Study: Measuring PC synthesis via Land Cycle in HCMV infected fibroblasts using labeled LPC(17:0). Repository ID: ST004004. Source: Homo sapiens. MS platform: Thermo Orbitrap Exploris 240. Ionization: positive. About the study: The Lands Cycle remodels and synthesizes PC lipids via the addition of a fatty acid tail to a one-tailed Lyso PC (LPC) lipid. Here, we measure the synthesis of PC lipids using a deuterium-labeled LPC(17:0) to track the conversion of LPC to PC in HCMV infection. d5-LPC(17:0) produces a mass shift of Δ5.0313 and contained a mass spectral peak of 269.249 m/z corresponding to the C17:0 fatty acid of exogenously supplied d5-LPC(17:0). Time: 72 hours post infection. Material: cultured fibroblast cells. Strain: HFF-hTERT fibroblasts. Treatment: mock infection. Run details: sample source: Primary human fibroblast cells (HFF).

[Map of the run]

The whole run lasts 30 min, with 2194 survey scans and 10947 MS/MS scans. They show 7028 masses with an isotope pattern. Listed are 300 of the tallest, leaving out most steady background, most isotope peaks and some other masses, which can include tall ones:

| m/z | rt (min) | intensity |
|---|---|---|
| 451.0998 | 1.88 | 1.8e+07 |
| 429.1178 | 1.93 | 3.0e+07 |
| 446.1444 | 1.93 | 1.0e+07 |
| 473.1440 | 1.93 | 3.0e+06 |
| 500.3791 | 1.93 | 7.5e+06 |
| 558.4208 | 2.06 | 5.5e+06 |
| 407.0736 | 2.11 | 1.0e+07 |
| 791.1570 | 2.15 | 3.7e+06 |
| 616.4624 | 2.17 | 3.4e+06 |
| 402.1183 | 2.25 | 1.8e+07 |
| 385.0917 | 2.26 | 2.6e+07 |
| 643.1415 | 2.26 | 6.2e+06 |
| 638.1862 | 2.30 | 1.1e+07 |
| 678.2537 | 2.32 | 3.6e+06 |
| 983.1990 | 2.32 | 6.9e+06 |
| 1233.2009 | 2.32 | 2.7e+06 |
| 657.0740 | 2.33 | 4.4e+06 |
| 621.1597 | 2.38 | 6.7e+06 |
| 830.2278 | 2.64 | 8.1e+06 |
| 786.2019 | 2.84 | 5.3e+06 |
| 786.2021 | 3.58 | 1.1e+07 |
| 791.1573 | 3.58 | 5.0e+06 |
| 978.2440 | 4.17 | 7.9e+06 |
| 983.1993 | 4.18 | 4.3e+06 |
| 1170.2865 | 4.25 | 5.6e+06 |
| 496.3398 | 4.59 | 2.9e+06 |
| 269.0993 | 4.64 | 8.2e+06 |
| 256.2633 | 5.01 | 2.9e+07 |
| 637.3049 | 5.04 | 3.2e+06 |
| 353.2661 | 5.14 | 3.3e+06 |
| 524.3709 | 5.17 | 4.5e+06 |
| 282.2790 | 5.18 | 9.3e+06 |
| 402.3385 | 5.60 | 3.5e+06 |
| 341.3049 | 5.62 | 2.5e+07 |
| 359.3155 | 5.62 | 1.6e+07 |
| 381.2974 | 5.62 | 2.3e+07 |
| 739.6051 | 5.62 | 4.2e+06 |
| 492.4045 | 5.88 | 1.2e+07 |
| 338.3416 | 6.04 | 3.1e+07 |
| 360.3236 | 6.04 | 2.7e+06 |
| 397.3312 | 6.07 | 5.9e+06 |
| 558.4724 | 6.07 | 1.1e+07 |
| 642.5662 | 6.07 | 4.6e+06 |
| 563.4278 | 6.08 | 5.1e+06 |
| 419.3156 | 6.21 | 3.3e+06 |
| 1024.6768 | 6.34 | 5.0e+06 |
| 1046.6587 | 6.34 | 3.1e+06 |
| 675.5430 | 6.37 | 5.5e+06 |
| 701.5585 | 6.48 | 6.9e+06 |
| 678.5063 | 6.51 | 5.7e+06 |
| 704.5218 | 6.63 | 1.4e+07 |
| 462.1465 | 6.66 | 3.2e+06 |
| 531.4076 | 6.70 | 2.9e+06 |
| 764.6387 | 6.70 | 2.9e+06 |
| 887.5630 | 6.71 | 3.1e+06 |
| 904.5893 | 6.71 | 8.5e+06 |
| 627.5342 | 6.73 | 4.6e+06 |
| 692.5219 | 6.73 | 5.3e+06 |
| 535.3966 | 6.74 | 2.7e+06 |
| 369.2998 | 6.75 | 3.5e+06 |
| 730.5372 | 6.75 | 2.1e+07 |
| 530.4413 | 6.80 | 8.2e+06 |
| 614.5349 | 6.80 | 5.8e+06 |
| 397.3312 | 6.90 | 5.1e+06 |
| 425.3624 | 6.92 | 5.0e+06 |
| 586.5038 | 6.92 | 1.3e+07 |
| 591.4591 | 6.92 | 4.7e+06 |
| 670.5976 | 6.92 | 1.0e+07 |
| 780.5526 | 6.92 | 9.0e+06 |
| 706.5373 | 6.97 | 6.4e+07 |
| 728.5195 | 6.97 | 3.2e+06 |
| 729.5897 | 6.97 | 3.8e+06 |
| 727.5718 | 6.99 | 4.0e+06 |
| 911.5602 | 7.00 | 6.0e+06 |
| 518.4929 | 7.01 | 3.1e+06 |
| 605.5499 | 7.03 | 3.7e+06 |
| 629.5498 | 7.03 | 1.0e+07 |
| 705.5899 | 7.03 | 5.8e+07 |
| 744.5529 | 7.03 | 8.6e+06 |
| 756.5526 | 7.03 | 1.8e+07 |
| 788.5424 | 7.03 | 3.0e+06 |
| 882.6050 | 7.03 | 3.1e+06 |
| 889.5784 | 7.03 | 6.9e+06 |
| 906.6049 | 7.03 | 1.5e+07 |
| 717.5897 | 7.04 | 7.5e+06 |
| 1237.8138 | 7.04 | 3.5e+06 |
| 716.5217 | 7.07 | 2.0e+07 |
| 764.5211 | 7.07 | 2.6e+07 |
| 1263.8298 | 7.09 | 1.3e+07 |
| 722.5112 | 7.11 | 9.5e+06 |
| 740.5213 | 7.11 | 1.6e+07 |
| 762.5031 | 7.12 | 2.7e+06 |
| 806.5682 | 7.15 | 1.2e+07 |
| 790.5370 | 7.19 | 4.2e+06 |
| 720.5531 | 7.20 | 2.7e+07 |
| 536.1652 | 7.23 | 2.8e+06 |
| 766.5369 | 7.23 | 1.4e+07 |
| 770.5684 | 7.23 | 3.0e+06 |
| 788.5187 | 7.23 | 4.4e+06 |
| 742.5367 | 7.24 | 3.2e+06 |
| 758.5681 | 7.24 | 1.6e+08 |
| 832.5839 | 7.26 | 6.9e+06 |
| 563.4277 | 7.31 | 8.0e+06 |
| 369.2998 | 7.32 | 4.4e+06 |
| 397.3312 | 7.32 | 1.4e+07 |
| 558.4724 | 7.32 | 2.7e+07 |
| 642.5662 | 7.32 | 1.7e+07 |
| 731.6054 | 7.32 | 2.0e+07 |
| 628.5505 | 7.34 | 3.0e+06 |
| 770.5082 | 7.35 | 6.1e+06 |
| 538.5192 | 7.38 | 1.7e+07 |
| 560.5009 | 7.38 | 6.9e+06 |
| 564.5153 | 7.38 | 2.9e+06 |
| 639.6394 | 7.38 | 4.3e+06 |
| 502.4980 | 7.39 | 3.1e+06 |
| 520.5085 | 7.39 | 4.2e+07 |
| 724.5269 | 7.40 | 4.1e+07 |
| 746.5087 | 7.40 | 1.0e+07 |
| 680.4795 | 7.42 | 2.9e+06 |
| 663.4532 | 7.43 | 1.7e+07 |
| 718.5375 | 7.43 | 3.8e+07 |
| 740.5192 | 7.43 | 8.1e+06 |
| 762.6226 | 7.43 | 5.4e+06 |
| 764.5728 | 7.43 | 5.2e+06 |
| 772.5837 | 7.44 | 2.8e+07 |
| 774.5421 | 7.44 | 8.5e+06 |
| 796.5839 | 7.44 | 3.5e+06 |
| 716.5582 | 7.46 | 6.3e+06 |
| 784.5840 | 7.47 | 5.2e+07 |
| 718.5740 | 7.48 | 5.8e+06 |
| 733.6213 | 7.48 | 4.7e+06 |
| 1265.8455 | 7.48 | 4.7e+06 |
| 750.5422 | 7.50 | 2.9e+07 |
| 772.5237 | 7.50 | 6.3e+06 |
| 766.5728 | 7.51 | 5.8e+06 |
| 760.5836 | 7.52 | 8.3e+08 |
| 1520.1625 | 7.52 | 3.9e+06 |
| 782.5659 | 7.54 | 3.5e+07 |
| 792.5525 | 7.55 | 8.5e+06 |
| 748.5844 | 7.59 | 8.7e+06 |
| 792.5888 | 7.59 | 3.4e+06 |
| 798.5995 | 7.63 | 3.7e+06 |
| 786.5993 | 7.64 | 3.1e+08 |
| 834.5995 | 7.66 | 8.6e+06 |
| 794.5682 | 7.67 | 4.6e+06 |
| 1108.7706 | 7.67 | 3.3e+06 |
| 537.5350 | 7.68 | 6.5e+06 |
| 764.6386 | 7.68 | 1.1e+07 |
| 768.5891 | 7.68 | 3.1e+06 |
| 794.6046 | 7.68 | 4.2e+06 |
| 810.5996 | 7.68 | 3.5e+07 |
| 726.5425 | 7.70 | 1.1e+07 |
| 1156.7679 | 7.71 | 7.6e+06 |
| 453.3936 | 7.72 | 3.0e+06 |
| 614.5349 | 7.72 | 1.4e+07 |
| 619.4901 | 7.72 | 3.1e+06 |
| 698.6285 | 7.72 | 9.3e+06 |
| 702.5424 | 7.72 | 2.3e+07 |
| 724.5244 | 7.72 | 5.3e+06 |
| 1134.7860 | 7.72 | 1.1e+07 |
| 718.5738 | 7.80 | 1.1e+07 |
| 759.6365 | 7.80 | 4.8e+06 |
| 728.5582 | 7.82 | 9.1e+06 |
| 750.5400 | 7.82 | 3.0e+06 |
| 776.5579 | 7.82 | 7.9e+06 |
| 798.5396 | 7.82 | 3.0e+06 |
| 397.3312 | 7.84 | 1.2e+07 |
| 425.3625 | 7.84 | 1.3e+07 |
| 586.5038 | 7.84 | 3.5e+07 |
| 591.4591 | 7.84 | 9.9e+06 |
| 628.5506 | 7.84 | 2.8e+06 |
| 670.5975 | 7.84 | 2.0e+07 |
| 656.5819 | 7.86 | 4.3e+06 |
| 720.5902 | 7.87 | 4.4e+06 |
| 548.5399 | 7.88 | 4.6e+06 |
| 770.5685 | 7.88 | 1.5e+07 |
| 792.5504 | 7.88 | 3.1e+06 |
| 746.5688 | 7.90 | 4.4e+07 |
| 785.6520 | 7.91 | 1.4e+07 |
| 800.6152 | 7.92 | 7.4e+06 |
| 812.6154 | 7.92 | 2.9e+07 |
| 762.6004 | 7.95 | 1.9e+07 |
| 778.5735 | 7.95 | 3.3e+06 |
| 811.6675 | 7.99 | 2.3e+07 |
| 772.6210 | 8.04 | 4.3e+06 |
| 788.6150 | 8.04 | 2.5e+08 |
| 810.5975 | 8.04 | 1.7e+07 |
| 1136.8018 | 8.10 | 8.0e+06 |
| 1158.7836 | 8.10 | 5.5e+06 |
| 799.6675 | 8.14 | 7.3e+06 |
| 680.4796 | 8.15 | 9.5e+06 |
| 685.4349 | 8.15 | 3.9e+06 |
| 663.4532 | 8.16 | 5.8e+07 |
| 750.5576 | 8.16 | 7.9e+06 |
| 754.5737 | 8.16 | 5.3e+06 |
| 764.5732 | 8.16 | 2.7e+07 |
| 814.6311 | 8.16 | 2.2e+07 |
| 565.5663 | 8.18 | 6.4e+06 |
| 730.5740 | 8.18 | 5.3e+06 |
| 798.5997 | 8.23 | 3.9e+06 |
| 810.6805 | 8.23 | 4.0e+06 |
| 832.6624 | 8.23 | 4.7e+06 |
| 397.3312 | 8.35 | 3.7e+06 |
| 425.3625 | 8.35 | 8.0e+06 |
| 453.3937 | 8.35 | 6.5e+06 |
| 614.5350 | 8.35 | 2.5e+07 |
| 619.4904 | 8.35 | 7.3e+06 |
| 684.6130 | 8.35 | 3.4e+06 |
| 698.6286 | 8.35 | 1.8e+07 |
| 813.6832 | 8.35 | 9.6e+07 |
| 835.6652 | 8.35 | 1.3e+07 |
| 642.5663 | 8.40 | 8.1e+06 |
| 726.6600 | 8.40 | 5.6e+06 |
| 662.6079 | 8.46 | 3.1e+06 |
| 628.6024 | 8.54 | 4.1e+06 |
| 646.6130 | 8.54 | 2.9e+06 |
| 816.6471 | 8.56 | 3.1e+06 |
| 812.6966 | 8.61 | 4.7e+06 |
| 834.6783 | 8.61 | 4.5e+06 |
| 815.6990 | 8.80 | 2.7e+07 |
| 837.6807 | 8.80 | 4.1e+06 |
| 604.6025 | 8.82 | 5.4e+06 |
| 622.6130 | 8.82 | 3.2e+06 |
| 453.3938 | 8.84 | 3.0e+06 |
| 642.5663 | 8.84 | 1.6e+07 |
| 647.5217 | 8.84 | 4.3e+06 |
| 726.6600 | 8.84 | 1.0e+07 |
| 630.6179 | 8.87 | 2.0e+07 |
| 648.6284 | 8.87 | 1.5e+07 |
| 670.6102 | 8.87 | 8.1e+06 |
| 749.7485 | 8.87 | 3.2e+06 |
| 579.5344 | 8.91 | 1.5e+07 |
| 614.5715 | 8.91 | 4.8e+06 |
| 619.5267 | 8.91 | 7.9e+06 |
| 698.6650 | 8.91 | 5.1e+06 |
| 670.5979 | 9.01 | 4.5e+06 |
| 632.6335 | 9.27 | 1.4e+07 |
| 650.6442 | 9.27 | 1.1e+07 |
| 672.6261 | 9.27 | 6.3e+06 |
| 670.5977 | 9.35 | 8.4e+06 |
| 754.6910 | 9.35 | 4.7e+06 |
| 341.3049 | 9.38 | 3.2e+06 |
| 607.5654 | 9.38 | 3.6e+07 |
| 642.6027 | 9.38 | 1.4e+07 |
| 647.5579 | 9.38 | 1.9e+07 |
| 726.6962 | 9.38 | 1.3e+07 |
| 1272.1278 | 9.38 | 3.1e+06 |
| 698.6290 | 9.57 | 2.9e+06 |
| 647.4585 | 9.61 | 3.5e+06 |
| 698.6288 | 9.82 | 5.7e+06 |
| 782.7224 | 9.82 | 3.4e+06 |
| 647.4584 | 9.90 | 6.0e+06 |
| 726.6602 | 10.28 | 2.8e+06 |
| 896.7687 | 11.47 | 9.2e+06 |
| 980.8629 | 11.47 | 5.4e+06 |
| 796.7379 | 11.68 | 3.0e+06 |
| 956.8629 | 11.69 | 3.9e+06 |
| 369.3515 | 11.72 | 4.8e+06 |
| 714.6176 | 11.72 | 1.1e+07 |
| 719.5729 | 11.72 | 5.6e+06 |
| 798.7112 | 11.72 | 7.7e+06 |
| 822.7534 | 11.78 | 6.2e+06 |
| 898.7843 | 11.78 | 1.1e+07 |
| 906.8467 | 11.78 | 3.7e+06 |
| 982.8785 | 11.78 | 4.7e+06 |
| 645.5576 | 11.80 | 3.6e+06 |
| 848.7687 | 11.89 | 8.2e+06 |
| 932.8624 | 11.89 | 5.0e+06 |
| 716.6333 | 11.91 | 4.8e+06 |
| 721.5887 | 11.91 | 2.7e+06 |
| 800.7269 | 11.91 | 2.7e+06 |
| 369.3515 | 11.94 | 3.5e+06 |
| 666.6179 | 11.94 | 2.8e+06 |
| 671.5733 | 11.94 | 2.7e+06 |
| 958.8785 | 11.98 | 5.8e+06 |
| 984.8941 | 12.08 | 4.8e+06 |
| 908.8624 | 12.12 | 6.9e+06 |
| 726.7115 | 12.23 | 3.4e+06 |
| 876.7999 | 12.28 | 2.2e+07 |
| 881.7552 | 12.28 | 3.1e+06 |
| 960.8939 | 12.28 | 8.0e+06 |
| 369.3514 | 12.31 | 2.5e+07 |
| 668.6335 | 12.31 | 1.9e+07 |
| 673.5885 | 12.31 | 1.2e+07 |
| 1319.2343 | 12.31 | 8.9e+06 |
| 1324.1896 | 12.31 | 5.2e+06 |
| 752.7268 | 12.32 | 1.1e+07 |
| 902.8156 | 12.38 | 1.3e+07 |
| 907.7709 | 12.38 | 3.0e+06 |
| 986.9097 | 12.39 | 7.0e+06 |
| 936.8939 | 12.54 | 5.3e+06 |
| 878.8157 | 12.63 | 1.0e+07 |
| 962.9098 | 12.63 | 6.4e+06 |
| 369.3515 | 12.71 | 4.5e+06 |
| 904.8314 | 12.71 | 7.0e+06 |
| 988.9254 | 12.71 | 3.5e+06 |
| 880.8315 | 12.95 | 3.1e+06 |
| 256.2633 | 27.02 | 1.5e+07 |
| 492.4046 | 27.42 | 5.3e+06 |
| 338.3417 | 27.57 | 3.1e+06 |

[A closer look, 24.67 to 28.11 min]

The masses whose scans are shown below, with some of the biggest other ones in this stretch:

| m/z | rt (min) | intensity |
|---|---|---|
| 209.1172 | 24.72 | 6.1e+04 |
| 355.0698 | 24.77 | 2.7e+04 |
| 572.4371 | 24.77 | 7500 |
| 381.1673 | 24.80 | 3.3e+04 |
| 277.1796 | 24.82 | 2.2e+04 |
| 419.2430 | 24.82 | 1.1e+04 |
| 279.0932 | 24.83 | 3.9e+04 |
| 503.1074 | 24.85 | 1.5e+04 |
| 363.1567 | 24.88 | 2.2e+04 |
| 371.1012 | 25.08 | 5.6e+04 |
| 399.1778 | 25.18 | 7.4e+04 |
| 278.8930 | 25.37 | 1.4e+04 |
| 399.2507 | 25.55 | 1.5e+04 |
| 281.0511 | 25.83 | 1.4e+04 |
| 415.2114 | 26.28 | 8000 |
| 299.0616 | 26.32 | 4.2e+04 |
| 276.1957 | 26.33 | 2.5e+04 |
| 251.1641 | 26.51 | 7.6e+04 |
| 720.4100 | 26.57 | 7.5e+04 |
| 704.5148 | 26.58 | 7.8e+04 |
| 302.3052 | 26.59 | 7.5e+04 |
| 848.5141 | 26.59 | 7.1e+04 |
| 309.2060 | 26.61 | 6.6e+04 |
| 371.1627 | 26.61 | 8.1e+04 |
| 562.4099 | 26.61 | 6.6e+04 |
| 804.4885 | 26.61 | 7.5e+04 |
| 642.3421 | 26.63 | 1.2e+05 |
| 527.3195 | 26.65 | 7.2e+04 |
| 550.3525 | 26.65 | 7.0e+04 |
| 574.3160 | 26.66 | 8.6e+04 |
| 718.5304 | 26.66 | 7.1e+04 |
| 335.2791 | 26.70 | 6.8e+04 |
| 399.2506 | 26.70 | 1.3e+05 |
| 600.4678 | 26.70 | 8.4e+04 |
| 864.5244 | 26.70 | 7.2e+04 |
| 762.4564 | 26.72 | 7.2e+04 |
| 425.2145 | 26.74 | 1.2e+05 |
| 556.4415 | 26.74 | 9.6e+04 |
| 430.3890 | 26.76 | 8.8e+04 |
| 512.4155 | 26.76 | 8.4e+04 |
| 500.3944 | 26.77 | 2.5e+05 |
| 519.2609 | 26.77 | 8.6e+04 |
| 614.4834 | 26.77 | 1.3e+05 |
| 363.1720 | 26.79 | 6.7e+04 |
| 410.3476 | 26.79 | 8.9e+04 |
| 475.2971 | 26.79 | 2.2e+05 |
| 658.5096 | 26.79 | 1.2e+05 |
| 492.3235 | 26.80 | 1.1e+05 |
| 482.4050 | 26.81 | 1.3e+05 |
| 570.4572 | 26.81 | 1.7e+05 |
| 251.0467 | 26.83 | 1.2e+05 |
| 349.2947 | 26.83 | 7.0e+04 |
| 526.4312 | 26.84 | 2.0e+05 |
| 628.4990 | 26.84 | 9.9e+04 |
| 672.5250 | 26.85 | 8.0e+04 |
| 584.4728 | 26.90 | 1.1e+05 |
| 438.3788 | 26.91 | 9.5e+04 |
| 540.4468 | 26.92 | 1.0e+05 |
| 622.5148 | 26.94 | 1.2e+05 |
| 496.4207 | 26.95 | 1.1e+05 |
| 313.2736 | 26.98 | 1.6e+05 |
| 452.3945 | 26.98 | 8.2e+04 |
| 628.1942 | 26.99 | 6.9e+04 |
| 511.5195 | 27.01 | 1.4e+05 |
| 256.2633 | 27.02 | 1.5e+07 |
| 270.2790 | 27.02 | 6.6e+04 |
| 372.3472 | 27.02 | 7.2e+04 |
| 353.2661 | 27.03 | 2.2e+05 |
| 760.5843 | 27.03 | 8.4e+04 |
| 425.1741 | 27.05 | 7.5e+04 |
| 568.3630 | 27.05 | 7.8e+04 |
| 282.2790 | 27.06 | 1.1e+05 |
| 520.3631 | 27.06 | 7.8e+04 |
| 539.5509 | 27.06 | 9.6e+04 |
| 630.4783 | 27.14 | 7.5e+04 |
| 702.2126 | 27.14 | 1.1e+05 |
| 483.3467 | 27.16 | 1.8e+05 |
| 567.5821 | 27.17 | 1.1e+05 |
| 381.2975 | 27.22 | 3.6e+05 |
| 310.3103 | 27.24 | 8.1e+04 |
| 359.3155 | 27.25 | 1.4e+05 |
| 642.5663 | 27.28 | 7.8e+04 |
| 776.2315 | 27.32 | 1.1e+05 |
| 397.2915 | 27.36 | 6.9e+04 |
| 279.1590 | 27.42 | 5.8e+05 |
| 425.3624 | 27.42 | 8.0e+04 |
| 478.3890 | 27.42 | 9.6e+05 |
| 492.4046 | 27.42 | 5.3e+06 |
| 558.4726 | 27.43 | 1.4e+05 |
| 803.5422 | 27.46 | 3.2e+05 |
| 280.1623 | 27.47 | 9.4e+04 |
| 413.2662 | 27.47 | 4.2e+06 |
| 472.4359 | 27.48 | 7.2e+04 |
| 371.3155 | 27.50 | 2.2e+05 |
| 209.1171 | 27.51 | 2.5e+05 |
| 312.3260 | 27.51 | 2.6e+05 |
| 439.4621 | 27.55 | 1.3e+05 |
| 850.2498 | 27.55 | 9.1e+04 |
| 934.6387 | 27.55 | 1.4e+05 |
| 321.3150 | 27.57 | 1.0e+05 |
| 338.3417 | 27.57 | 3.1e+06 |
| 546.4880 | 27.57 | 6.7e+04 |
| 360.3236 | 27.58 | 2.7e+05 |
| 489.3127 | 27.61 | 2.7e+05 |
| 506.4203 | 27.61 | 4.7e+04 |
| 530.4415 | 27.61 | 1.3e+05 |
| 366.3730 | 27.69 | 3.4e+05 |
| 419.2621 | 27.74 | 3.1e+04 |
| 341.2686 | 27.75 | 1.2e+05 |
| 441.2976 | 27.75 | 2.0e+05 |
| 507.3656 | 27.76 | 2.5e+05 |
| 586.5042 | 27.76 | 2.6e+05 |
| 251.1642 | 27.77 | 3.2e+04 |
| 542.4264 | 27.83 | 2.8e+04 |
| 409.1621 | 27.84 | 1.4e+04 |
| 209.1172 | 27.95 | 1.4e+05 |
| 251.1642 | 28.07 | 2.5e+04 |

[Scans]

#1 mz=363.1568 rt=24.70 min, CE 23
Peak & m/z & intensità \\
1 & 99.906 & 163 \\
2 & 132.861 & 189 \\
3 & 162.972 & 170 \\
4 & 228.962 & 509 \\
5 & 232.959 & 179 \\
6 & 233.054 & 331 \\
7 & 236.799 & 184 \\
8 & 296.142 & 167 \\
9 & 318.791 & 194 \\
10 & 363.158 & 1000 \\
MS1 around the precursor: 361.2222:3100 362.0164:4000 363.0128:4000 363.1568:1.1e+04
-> Best ion formula, uncertain: C21H24NaO4+. This ion alone may not settle the call. Much of the strong signal is not assigned to this ion.

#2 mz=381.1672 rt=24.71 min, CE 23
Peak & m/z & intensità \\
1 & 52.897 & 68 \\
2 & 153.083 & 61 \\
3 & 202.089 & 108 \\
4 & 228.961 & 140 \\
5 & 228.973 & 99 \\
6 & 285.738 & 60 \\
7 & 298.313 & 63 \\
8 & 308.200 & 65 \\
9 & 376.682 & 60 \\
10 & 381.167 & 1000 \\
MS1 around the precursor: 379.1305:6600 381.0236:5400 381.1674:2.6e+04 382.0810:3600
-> Best ion formula, uncertain: C21H26NaO5+. This ion alone may not settle the call.

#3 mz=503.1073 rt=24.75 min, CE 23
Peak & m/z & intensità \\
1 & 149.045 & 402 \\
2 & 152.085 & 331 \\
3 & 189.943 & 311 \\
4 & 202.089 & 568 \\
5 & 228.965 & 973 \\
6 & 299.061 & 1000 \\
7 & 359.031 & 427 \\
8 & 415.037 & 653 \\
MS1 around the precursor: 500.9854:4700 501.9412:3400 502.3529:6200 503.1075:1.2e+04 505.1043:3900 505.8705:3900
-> Reads as siloxane background ion. Estimated probability 0.95.

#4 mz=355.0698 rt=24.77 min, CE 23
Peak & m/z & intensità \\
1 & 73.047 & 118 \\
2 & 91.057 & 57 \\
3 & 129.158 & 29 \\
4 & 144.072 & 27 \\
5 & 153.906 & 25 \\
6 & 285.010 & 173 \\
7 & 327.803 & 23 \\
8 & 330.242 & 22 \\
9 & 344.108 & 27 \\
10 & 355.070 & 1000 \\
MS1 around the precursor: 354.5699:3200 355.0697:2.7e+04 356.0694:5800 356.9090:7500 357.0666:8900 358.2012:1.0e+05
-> Reads as siloxane background ion. Estimated probability 0.95.

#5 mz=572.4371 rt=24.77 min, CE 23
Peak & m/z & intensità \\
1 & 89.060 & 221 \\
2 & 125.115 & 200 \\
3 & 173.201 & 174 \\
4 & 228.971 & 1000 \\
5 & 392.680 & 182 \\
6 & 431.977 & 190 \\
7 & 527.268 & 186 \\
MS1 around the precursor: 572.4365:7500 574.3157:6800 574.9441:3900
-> Unknown.

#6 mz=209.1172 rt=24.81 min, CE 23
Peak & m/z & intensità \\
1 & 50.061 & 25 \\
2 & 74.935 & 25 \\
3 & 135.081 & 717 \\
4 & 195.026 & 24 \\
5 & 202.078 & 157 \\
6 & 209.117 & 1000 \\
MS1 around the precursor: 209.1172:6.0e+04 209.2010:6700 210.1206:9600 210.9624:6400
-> Best ion formula, uncertain: C12H17O3+. Estimated probability 0.89.
Peaks:
- 209.117 C12H17O3+ (precursor)
- 135.081 C9H11O+ loss of C3H6O2

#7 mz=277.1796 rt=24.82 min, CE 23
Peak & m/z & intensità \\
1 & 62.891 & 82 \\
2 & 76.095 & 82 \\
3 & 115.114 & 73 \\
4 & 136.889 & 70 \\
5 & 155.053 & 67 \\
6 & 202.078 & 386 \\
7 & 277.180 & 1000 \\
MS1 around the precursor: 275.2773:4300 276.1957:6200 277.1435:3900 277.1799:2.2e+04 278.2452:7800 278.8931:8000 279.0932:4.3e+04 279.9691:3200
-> Best ion formula, uncertain: C17H25O3+. A better scan would help confirm this.

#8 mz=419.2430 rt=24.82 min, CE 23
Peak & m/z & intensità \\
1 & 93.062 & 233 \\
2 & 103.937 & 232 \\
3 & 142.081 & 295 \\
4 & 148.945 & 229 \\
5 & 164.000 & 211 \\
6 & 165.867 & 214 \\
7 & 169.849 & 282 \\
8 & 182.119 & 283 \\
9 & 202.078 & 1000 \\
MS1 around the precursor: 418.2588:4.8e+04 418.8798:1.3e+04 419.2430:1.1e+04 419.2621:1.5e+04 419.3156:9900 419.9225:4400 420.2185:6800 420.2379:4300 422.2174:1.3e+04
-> Best ion formula, uncertain: C24H35O6+. This ion alone may not settle the call. Much of the strong signal is not assigned to this ion. The spectrum may be mixed.

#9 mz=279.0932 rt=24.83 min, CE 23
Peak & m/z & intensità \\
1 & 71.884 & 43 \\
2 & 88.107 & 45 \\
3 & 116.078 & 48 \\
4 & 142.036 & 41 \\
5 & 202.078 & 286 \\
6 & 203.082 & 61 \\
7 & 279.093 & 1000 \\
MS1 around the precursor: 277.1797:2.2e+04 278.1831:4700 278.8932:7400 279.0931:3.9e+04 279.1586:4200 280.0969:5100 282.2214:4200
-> Best ion formula, uncertain: C18H16OP+. A better scan would help confirm this.

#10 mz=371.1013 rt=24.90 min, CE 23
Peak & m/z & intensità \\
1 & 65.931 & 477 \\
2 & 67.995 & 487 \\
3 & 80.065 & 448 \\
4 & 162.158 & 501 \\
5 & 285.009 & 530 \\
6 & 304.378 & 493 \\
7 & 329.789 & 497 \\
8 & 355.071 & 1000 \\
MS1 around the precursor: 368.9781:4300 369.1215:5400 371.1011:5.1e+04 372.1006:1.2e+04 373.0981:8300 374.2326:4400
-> Reads as siloxane background ion. A better scan would help confirm this. Estimated probability 0.93.

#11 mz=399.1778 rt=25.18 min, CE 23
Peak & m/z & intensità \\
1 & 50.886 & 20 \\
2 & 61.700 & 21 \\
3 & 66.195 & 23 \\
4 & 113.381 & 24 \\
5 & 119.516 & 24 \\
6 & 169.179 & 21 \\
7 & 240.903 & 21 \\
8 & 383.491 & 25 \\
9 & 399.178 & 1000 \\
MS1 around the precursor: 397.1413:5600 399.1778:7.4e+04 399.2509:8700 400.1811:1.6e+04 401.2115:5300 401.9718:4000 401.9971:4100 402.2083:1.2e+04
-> Best ion formula, uncertain: C21H28NaO6+. This ion alone may not settle the call.

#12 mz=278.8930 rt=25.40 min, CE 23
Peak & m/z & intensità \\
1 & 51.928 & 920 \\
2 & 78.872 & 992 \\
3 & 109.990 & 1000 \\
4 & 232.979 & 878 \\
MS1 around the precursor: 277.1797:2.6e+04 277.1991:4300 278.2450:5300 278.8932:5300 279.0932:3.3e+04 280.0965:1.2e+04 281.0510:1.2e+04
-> Reads as inorganic or metal-containing ion. Estimated probability 0.65. The spectrum may be mixed.

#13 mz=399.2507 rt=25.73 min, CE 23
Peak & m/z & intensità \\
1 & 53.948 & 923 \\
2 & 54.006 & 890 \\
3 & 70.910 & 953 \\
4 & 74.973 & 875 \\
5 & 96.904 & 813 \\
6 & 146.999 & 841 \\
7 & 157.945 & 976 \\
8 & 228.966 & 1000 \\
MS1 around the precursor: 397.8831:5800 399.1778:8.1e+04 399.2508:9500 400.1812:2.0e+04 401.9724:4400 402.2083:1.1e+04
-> Best ion formula, uncertain: C18H40O7P+. The spectrum may be mixed.

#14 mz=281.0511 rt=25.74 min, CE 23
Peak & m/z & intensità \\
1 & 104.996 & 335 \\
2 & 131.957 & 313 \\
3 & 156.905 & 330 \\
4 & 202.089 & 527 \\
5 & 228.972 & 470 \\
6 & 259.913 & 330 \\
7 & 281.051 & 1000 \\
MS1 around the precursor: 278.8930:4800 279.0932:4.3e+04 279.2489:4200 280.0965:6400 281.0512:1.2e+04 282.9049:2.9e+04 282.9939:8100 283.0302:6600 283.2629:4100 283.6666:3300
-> Reads as inorganic or metal-containing ion. Estimated probability 0.65.

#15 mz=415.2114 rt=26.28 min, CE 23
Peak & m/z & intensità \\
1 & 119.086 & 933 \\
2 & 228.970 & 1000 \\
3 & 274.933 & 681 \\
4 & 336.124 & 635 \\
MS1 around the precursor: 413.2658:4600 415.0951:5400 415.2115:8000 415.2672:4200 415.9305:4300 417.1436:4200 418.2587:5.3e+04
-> Best ion formula, uncertain: C24H31O6+. The spectrum may be mixed.

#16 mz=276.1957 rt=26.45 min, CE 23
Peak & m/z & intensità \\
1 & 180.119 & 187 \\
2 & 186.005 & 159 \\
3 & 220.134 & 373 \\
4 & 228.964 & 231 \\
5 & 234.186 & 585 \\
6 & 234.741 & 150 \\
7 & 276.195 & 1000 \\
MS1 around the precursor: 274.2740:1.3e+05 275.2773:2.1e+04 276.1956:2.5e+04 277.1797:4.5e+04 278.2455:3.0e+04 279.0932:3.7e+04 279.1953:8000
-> Composition C17H26NO2+; not identified further. Estimated probability 0.97.
Peaks:
- 276.195 C17H26NO2+ (precursor)
- 234.186 C15H24NO+ loss of C2H2O
- 220.134 C13H18NO2+ loss of C4H8

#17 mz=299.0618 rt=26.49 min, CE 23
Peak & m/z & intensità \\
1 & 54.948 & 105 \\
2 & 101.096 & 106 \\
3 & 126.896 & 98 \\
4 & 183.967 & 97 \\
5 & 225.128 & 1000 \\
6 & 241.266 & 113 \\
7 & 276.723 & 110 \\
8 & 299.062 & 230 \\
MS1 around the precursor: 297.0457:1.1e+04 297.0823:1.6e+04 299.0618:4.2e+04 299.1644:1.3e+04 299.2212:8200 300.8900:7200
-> Best ion formula, uncertain: C20H12OP+. May be an in-source fragment.

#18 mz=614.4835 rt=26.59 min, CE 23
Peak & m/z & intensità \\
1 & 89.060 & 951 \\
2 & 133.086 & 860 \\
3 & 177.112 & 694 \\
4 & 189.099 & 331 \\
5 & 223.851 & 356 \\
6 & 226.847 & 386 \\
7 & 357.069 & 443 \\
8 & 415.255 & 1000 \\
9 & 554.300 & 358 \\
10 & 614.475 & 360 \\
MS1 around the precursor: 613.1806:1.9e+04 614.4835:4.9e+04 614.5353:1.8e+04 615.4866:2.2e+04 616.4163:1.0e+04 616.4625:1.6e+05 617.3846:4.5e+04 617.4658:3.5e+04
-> Best ion formula, uncertain: C31H68NO10+. Estimated probability 0.51.
Peaks:
- 415.255 C18H39O10+ loss of C13H29N
- 177.112 C8H17O4+
- 133.086 C6H13O3+
- 89.060 C4H9O2+

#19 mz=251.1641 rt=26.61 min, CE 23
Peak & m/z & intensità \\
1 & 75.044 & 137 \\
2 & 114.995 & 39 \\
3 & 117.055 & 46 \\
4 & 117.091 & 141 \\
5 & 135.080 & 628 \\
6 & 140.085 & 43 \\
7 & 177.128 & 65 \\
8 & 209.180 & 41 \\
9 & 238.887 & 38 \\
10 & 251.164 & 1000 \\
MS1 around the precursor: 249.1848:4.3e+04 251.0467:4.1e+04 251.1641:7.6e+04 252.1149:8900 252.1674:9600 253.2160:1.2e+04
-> Composition C15H23O3+; not identified further. Estimated probability 1.00.
Peaks:
- 251.164 C15H23O3+ (precursor)
- 177.128 C12H17O+ loss of C3H6O2
- 135.080 C9H11O+ loss of C6H12O2
- 117.091 C6H13O2+ loss of C9H10O
- 117.055 C5H9O3+ loss of C10H14
- 75.044 C3H7O2+ loss of C12H16O

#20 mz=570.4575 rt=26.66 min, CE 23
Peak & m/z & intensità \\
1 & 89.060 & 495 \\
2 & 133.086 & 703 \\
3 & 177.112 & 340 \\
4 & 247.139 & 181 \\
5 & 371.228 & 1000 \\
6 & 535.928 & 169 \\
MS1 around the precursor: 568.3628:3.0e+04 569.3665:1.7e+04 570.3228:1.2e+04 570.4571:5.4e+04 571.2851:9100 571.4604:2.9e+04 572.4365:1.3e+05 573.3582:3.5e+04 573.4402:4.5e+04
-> Likely formula C29H60O9 ([M+NH4]+, ion C29H64NO9+). Estimated probability 0.91.
Peaks:
- 371.228 C16H35O9+ loss of C13H29N
- 177.112 C8H17O4+
- 133.086 C6H13O3+
- 89.060 C4H9O2+
Chance of each structure for C29H60O9 [M+NH4]+:
- CCCCCCCCCCCC(C)OCCOCCOCCOCCOCCOCCOCCOCCO, p=0.23
- CCCCCCCCCCCCCOCCOCCOCCOCCOCCOCCOCCOCCO, p=0.06
- CCCCCCC(CCCCCC)OCCOCCOCCOCCOCCOCCOCCOCCO (in silico), p=0.03
- other, p=0.68

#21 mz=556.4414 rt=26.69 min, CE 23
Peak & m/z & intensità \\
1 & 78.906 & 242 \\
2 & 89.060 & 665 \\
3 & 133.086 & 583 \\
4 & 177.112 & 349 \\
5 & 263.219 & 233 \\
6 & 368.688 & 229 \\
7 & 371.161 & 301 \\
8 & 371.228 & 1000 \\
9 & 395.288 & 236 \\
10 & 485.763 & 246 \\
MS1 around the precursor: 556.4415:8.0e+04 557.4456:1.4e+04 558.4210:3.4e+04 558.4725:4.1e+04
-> Composition C28H62NO9+; not identified further. Estimated probability 1.00.
Peaks:
- 371.228 C16H35O9+ loss of C12H27N
- 177.112 C8H17O4+
- 133.086 C6H13O3+
- 89.060 C4H9O2+

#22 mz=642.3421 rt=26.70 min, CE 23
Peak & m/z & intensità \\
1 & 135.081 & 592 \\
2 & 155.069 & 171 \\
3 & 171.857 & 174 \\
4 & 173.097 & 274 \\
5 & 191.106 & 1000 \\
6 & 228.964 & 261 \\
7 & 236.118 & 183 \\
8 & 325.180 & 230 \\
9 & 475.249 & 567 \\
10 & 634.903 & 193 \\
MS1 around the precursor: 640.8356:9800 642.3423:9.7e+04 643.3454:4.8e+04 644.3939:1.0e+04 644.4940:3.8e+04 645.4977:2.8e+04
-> Likely formula C39H44O7 ([M+NH4]+, ion C39H48NO7+). Estimated probability 0.92.
Peaks:
- 475.249 C30H35O5+ loss of C9H13NO2
- 325.180 C21H25O3+
- 191.106 C12H15O2+
- 173.097 C12H13O+
- 135.081 C9H11O+
Chance of each structure for C39H44O7 [M+NH4]+:
- CC(C)(c1ccc(OCC(O)COc2ccc(C(C)(C)c3ccc(OCC4CO4)cc3)cc2)cc1)c1ccc(OCC2CO2)cc1, p=0.46
- other, p=0.54

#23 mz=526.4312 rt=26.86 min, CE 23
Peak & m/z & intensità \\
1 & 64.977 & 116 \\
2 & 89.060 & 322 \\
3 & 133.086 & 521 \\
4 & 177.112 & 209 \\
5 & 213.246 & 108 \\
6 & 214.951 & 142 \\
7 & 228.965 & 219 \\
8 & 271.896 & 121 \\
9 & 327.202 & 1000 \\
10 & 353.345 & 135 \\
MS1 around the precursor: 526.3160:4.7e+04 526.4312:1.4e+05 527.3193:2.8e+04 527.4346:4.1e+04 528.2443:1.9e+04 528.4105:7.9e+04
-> Likely formula C27H56O8 ([M+NH4]+, ion C27H60NO8+). Estimated probability 0.92.
Peaks:
- 327.202 C14H31O8+ loss of C13H29N
Chance of each structure for C27H56O8 [M+NH4]+:
- CCCCCCCCCCCC(C)OCCOCCOCCOCCOCCOCCOCCO (in silico), p=0.07
- CCCCCCCCCCCCCOCCOCCOCCOCCOCCOCCOCCO, p=0.07
- other, p=0.86

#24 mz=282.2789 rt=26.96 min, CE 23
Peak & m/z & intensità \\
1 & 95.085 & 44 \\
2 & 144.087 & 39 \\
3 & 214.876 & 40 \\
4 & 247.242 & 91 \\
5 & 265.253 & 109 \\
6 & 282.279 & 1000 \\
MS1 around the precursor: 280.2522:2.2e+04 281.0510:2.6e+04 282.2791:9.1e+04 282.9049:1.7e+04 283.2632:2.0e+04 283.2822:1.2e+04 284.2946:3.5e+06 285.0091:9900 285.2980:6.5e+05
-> Composition C18H36NO+; not identified further. Estimated probability 1.00.
Peaks:
- 282.279 C18H36NO+ (precursor)
- 265.253 C18H33O+ loss of NH3
- 247.242 C18H31+ loss of H2O + NH3
- 95.085 C7H11+ loss of C11H25NO

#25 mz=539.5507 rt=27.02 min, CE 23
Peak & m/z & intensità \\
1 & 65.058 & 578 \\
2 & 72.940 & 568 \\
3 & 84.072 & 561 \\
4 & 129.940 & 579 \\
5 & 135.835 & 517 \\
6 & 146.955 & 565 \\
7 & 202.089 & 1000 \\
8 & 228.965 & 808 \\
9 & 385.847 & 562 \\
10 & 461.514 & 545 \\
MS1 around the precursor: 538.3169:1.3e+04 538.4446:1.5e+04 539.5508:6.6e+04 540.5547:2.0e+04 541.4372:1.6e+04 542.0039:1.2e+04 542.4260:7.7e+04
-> Reads as inorganic or metal-containing ion. Estimated probability 0.65.

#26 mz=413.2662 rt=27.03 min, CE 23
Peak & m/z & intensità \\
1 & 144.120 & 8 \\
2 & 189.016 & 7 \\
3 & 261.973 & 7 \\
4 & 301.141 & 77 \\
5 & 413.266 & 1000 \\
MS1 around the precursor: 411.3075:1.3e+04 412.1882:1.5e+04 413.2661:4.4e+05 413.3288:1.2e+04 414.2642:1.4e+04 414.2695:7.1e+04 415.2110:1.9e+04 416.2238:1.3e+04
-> Likely Diisooctyl phthalate, CC(C)CCCCCOC(=O)c1ccccc1C(=O)OCCCCCC(C)C or a close isomer (C24H38O4, [M+Na]+). Estimated probability 0.79.
Peaks:
- 413.266 C24H38NaO4+ (precursor)
- 301.141 C16H22NaO4+ loss of C8H16
- 189.016 C8H6NaO4+

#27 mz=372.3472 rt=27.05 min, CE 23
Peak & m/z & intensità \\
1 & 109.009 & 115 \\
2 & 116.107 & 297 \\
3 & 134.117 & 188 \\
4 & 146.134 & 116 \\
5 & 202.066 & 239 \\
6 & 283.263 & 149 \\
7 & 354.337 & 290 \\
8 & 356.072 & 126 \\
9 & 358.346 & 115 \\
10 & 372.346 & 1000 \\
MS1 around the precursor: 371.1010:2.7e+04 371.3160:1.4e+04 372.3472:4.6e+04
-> Best ion formula, uncertain: C22H46NO3+.

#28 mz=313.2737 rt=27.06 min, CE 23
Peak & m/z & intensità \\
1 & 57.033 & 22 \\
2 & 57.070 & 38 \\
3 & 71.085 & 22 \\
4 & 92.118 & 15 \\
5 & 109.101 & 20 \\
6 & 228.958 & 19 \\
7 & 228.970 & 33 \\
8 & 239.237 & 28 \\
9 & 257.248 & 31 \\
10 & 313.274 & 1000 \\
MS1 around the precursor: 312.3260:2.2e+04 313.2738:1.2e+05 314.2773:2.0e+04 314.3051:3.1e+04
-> Composition C19H37O3+; not identified further. Estimated probability 0.97.
Peaks:
- 313.274 C19H37O3+ (precursor)
- 257.248 C16H33O2+ loss of C3H4O
- 239.237 C16H31O+ loss of C3H6O2
- 109.101 C8H13+
- 71.085 C5H11+
- 57.070 C4H9+
- 57.033 C3H5O+

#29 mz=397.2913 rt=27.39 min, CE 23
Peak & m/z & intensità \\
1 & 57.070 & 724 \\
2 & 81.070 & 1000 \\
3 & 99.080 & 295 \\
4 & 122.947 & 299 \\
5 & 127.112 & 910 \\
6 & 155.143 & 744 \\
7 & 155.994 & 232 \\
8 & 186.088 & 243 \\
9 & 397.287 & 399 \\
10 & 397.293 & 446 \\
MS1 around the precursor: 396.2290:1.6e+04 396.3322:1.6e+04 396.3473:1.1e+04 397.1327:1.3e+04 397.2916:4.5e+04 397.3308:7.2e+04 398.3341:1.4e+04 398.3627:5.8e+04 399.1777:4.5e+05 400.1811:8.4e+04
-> Unassigned. The spectrum may be mixed.

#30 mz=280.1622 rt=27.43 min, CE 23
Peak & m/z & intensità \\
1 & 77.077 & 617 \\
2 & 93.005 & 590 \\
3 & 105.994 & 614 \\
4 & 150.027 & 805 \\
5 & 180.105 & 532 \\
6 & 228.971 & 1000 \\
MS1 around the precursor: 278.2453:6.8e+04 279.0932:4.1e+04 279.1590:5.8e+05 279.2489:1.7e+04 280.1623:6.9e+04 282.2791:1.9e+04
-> Best ion formula, uncertain: C16H23O4+. The selected precursor is its M+1 isotope peak.

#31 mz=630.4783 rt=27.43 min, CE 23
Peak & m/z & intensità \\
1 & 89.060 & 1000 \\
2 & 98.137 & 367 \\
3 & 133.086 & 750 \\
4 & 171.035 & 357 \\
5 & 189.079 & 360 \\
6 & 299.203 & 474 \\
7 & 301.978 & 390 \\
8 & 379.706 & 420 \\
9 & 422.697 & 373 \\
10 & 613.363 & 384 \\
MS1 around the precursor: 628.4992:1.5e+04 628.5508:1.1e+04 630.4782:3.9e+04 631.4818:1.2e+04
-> Likely formula C31H64O11 ([M+NH4]+, ion C31H68NO11+).

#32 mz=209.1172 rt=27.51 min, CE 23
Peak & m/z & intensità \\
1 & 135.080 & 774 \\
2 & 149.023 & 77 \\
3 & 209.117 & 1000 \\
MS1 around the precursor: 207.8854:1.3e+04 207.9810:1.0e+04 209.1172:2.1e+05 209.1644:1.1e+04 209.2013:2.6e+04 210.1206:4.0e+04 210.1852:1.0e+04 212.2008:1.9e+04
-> Composition C12H17O3+; not identified further. Estimated probability 0.94.
Peaks:
- 209.117 C12H17O3+ (precursor)
- 135.080 C9H11O+ loss of C3H6O2

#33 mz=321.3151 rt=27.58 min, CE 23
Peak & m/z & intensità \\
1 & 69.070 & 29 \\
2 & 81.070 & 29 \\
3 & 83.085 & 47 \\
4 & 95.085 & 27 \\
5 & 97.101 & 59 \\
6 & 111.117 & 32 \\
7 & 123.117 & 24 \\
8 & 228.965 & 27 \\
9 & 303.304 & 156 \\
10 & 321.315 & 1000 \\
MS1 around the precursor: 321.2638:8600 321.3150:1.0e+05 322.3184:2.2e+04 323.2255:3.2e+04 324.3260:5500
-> Composition C22H41O+; not identified further. Estimated probability 1.00.
Peaks:
- 321.315 C22H41O+ (precursor)
- 303.304 C22H39+ loss of H2O
- 123.117 C9H15+ loss of C13H26O
- 111.117 C8H15+
- 97.101 C7H13+
- 95.085 C7H11+
- 83.085 C6H11+
- 81.070 C6H9+
- 69.070 C5H9+

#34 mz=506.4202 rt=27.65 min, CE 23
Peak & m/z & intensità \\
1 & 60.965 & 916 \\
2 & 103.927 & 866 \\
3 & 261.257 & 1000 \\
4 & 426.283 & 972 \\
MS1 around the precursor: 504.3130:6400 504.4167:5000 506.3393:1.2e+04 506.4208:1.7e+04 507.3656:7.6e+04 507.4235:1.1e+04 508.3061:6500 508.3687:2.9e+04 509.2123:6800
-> Best ion formula, uncertain: C31H56NO4+. Much of the strong signal is not assigned to this ion.

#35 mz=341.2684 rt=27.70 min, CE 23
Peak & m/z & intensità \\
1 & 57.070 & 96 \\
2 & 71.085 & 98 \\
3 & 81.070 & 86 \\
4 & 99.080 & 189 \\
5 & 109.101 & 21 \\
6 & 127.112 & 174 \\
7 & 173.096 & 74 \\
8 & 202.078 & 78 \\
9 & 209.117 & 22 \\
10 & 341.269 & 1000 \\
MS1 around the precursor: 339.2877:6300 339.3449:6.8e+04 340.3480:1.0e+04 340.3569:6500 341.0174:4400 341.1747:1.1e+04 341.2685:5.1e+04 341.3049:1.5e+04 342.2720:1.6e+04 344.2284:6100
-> Composition C20H37O4+; not identified further. Estimated probability 0.98.
Peaks:
- 341.269 C20H37O4+ (precursor)
- 173.096 C12H13O+
- 127.112 C8H15O+
- 109.101 C8H13+
- 99.080 C6H11O+
- 81.070 C6H9+
- 71.085 C5H11+
- 57.070 C4H9+

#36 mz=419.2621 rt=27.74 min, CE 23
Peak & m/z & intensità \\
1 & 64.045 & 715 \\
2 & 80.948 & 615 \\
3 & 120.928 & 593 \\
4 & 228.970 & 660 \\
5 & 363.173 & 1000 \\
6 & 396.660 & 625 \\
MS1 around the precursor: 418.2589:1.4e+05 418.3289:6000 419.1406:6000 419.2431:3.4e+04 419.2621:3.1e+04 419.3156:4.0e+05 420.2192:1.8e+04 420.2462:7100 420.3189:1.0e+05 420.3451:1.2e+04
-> Best ion formula, uncertain: C24H36NO5+. The selected precursor is its M+1 isotope peak. The spectrum may be mixed.

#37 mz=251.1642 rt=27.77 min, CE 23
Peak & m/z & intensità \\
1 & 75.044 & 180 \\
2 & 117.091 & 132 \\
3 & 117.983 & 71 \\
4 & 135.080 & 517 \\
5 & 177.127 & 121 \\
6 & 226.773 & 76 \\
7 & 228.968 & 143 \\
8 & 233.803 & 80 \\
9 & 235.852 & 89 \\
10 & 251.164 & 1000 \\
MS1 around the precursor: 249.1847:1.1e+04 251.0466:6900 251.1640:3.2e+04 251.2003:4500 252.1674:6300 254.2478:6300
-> Composition C15H23O3+; not identified further. Estimated probability 1.00.
Peaks:
- 251.164 C15H23O3+ (precursor)
- 177.127 C12H17O+ loss of C3H6O2
- 135.080 C9H11O+ loss of C6H12O2
- 117.091 C6H13O2+ loss of C9H10O
- 75.044 C3H7O2+ loss of C12H16O

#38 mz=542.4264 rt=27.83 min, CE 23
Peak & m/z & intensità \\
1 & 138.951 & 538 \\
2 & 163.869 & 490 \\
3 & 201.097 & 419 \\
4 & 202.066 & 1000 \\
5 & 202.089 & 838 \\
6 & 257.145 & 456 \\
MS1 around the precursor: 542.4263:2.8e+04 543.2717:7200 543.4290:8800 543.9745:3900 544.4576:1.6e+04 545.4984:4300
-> Best ion formula, uncertain: C27H60NO9+. A better scan would help confirm this. Much of the strong signal is not assigned to this ion.

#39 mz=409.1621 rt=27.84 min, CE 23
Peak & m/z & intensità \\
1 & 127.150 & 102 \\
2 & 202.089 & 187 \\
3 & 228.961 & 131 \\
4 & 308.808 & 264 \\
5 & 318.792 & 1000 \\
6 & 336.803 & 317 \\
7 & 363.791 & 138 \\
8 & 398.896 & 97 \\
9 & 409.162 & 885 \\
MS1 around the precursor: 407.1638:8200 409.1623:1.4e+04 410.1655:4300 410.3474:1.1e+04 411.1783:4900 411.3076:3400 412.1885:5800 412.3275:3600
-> Best ion formula, uncertain: C22H26NaO6+. This ion alone may not settle the call. Much of the strong signal is not assigned to this ion.

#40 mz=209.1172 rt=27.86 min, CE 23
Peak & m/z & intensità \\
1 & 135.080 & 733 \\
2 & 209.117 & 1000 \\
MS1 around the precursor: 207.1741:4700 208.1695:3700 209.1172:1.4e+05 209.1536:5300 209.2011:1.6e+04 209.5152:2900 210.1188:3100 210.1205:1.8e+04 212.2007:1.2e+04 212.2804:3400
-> Composition C12H17O3+; not identified further. Estimated probability 0.98.
Peaks:
- 209.117 C12H17O3+ (precursor)
- 135.080 C9H11O+ loss of C3H6O2

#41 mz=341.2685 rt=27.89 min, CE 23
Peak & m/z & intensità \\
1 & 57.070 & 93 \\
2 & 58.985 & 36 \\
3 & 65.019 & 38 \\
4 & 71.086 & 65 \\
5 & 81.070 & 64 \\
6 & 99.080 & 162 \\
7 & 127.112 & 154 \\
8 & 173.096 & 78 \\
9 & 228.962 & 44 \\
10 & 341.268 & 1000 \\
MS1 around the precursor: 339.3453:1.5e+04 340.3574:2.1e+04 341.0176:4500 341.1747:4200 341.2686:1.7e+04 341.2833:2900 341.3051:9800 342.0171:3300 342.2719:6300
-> Composition C20H37O4+; not identified further. Estimated probability 0.98.
Peaks:
- 341.268 C20H37O4+ (precursor)
- 173.096 C12H13O+
- 127.112 C8H15O+
- 99.080 C6H11O+
- 81.070 C6H9+
- 71.086 C5H11+
- 57.070 C4H9+

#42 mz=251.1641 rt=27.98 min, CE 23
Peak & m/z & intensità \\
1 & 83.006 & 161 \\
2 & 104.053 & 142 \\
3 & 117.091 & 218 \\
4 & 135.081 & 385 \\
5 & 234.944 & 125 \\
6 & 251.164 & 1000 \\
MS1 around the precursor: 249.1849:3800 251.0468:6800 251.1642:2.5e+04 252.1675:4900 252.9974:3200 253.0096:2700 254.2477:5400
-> Composition C15H23O3+; not identified further. Estimated probability 0.93.
Peaks:
- 251.164 C15H23O3+ (precursor)
- 135.081 C9H11O+ loss of C6H12O2
- 117.091 C6H13O2+ loss of C9H10O

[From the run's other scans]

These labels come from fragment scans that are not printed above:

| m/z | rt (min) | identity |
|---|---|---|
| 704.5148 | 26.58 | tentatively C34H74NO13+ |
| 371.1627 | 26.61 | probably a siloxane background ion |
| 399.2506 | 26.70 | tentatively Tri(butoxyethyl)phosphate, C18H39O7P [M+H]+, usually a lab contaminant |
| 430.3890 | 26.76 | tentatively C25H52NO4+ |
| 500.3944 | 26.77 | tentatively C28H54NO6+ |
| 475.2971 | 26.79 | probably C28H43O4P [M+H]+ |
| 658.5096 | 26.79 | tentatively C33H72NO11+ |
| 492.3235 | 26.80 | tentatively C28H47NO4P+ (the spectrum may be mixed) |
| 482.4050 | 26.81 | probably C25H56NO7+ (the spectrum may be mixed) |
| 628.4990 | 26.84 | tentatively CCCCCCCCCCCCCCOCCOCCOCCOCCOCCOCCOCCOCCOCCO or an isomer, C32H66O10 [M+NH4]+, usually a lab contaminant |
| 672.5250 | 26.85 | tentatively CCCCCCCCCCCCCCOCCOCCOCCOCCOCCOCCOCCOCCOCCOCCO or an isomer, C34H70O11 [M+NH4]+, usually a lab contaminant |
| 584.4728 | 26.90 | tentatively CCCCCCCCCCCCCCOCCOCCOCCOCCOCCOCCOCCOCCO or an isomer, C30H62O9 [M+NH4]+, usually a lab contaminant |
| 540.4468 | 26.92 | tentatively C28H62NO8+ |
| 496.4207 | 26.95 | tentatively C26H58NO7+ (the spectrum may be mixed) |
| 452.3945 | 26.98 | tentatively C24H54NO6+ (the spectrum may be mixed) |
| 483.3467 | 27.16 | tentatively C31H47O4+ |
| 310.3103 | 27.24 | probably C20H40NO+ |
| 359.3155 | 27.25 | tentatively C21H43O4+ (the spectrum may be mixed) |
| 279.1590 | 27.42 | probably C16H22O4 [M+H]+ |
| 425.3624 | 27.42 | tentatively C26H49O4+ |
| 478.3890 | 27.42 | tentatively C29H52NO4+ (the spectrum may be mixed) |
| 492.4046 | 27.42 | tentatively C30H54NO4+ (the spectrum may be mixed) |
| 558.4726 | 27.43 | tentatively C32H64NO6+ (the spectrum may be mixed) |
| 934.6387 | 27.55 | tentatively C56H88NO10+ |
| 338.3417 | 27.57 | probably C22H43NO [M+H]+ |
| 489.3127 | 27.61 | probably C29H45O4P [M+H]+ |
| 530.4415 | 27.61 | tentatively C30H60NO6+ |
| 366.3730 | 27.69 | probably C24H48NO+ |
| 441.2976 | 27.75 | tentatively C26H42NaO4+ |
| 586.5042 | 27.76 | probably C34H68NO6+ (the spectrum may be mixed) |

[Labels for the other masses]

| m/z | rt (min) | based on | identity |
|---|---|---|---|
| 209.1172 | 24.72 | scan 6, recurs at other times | tentatively C12H17O3+ (perhaps background, or a peak's tail) |
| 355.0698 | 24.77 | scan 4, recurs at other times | probably a siloxane background ion (perhaps background, or a peak's tail) |
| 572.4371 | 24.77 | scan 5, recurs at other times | unassigned (perhaps background, or a peak's tail) |
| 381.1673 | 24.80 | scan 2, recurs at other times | tentatively C21H26NaO5+ (perhaps background, or a peak's tail) |
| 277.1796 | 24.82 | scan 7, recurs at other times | tentatively C17H25O3+ (perhaps background, or a peak's tail) |
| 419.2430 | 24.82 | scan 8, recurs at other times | tentatively C24H35O6+ (the spectrum may be mixed) (perhaps background, or a peak's tail) |
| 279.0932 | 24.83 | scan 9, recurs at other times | tentatively C18H16OP+ (perhaps background, or a peak's tail) |
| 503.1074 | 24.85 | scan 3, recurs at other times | probably a siloxane background ion (perhaps background, or a peak's tail) |
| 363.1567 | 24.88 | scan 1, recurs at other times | tentatively C21H24NaO4+ (the spectrum may be mixed) (perhaps background, or a peak's tail) |
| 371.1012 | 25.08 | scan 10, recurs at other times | probably a siloxane background ion (perhaps background, or a peak's tail) |
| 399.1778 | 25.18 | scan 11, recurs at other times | tentatively C21H28NaO6+ (perhaps background, or a peak's tail) |
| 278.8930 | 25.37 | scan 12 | probably an inorganic or metal-containing ion |
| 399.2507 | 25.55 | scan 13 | tentatively C18H40O7P+ (the spectrum may be mixed) |
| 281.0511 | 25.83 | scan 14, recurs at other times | probably an inorganic or metal-containing ion (perhaps background, or a peak's tail) |
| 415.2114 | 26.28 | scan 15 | tentatively C24H31O6+ (the spectrum may be mixed) |
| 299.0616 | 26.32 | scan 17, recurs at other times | tentatively C20H12OP+ (perhaps background, or a peak's tail) |
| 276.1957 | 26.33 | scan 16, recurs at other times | C17H26NO2+ (perhaps background, or a peak's tail) |
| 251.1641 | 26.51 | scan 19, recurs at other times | C15H23O3+ (perhaps background, or a peak's tail) |
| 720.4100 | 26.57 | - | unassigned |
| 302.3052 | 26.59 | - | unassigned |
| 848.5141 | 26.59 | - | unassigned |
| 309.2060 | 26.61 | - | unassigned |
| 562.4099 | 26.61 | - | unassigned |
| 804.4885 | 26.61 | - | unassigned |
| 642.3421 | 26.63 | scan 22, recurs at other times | probably C39H44O7 [M+NH4]+ (perhaps background, or a peak's tail) |
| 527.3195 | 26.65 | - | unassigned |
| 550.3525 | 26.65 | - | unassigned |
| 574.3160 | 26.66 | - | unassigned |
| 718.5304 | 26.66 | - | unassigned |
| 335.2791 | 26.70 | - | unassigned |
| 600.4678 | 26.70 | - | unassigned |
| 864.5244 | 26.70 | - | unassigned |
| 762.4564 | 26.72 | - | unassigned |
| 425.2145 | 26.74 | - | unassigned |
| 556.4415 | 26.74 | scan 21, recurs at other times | C28H62NO9+ (perhaps background, or a peak's tail) |
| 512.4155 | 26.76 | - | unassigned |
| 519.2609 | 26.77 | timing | probably [M+2Na-H]+ of the molecule that gives 475.2971 (C28H43O4P) |
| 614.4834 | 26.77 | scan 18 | tentatively C31H68NO10+ |
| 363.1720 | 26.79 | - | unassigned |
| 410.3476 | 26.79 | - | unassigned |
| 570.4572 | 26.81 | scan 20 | probably C29H60O9 [M+NH4]+ |
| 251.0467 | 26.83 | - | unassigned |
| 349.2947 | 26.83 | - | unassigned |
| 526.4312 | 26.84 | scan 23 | probably C27H56O8 [M+NH4]+ |
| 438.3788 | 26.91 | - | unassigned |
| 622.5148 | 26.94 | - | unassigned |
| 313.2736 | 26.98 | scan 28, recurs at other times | C19H37O3+ (perhaps background, or a peak's tail) |
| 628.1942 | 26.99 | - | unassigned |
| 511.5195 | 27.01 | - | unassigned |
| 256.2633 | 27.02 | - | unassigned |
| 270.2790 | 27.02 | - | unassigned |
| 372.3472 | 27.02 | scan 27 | tentatively C22H46NO3+ |
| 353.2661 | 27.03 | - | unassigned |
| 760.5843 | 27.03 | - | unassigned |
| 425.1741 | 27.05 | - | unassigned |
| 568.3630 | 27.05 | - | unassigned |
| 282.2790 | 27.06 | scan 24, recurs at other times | C18H36NO+ (perhaps background, or a peak's tail) |
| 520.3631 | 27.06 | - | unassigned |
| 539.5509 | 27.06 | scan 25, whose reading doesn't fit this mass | unassigned |
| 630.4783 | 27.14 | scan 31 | probably C31H64O11 [M+NH4]+ |
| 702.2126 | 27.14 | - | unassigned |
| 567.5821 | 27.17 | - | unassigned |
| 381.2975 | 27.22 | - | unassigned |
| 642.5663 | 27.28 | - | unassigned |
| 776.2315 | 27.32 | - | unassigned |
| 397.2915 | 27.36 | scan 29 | unassigned |
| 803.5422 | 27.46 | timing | probably [2M+Na]+ of the molecule that gives 413.2662 (likely Diisooctyl phthalate or an isomer), usually a lab contaminant |
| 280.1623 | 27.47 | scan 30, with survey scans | probably an isotope peak of 279.1590 |
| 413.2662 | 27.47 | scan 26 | likely Diisooctyl phthalate or an isomer, C24H38O4 [M+Na]+, usually a lab contaminant |
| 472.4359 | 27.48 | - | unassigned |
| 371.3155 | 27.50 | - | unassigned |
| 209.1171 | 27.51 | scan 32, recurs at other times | C12H17O3+ (perhaps background, or a peak's tail) |
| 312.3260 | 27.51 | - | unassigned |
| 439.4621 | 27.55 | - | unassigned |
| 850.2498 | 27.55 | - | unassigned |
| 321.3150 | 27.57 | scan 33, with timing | probably [M+H-NH3]+ of the molecule that gives 338.3417 (C22H43NO) |
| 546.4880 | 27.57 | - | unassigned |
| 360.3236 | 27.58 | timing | probably [M+Na]+ of the molecule that gives 338.3417 (C22H43NO) |
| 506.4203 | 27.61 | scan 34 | tentatively C31H56NO4+ (the spectrum may be mixed) |
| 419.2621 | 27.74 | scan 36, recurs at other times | perhaps an isotope peak of C24H36NO5+ (perhaps background, or a peak's tail) |
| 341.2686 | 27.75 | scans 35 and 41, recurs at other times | C20H37O4+ (perhaps background, or a peak's tail) |
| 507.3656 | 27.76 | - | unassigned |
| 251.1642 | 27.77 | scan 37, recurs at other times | C15H23O3+ (perhaps background, or a peak's tail) |
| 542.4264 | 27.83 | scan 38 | tentatively C27H60NO9+ (the spectrum may be mixed) |
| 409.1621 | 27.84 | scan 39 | tentatively C22H26NaO6+ (the spectrum may be mixed) |
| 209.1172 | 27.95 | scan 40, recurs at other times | C12H17O3+ (perhaps background, or a peak's tail) |
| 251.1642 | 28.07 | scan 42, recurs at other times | C15H23O3+ (perhaps background, or a peak's tail) |

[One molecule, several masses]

- At 26.79 min, 2 masses probably come from one molecule, C28H43O4P: 475.2971 [M+H]+ and 519.2609 [M+2Na-H]+.
- At 27.47 min, 2 masses probably come from one molecule, likely Diisooctyl phthalate or an isomer (C24H38O4), usually a lab contaminant: 413.2662 [M+Na]+ and 803.5422 [2M+Na]+.
- At 27.57 min, 3 masses probably come from one molecule, C22H43NO: 338.3417 [M+H]+, 360.3236 [M+Na]+ and 321.3150 [M+H-NH3]+.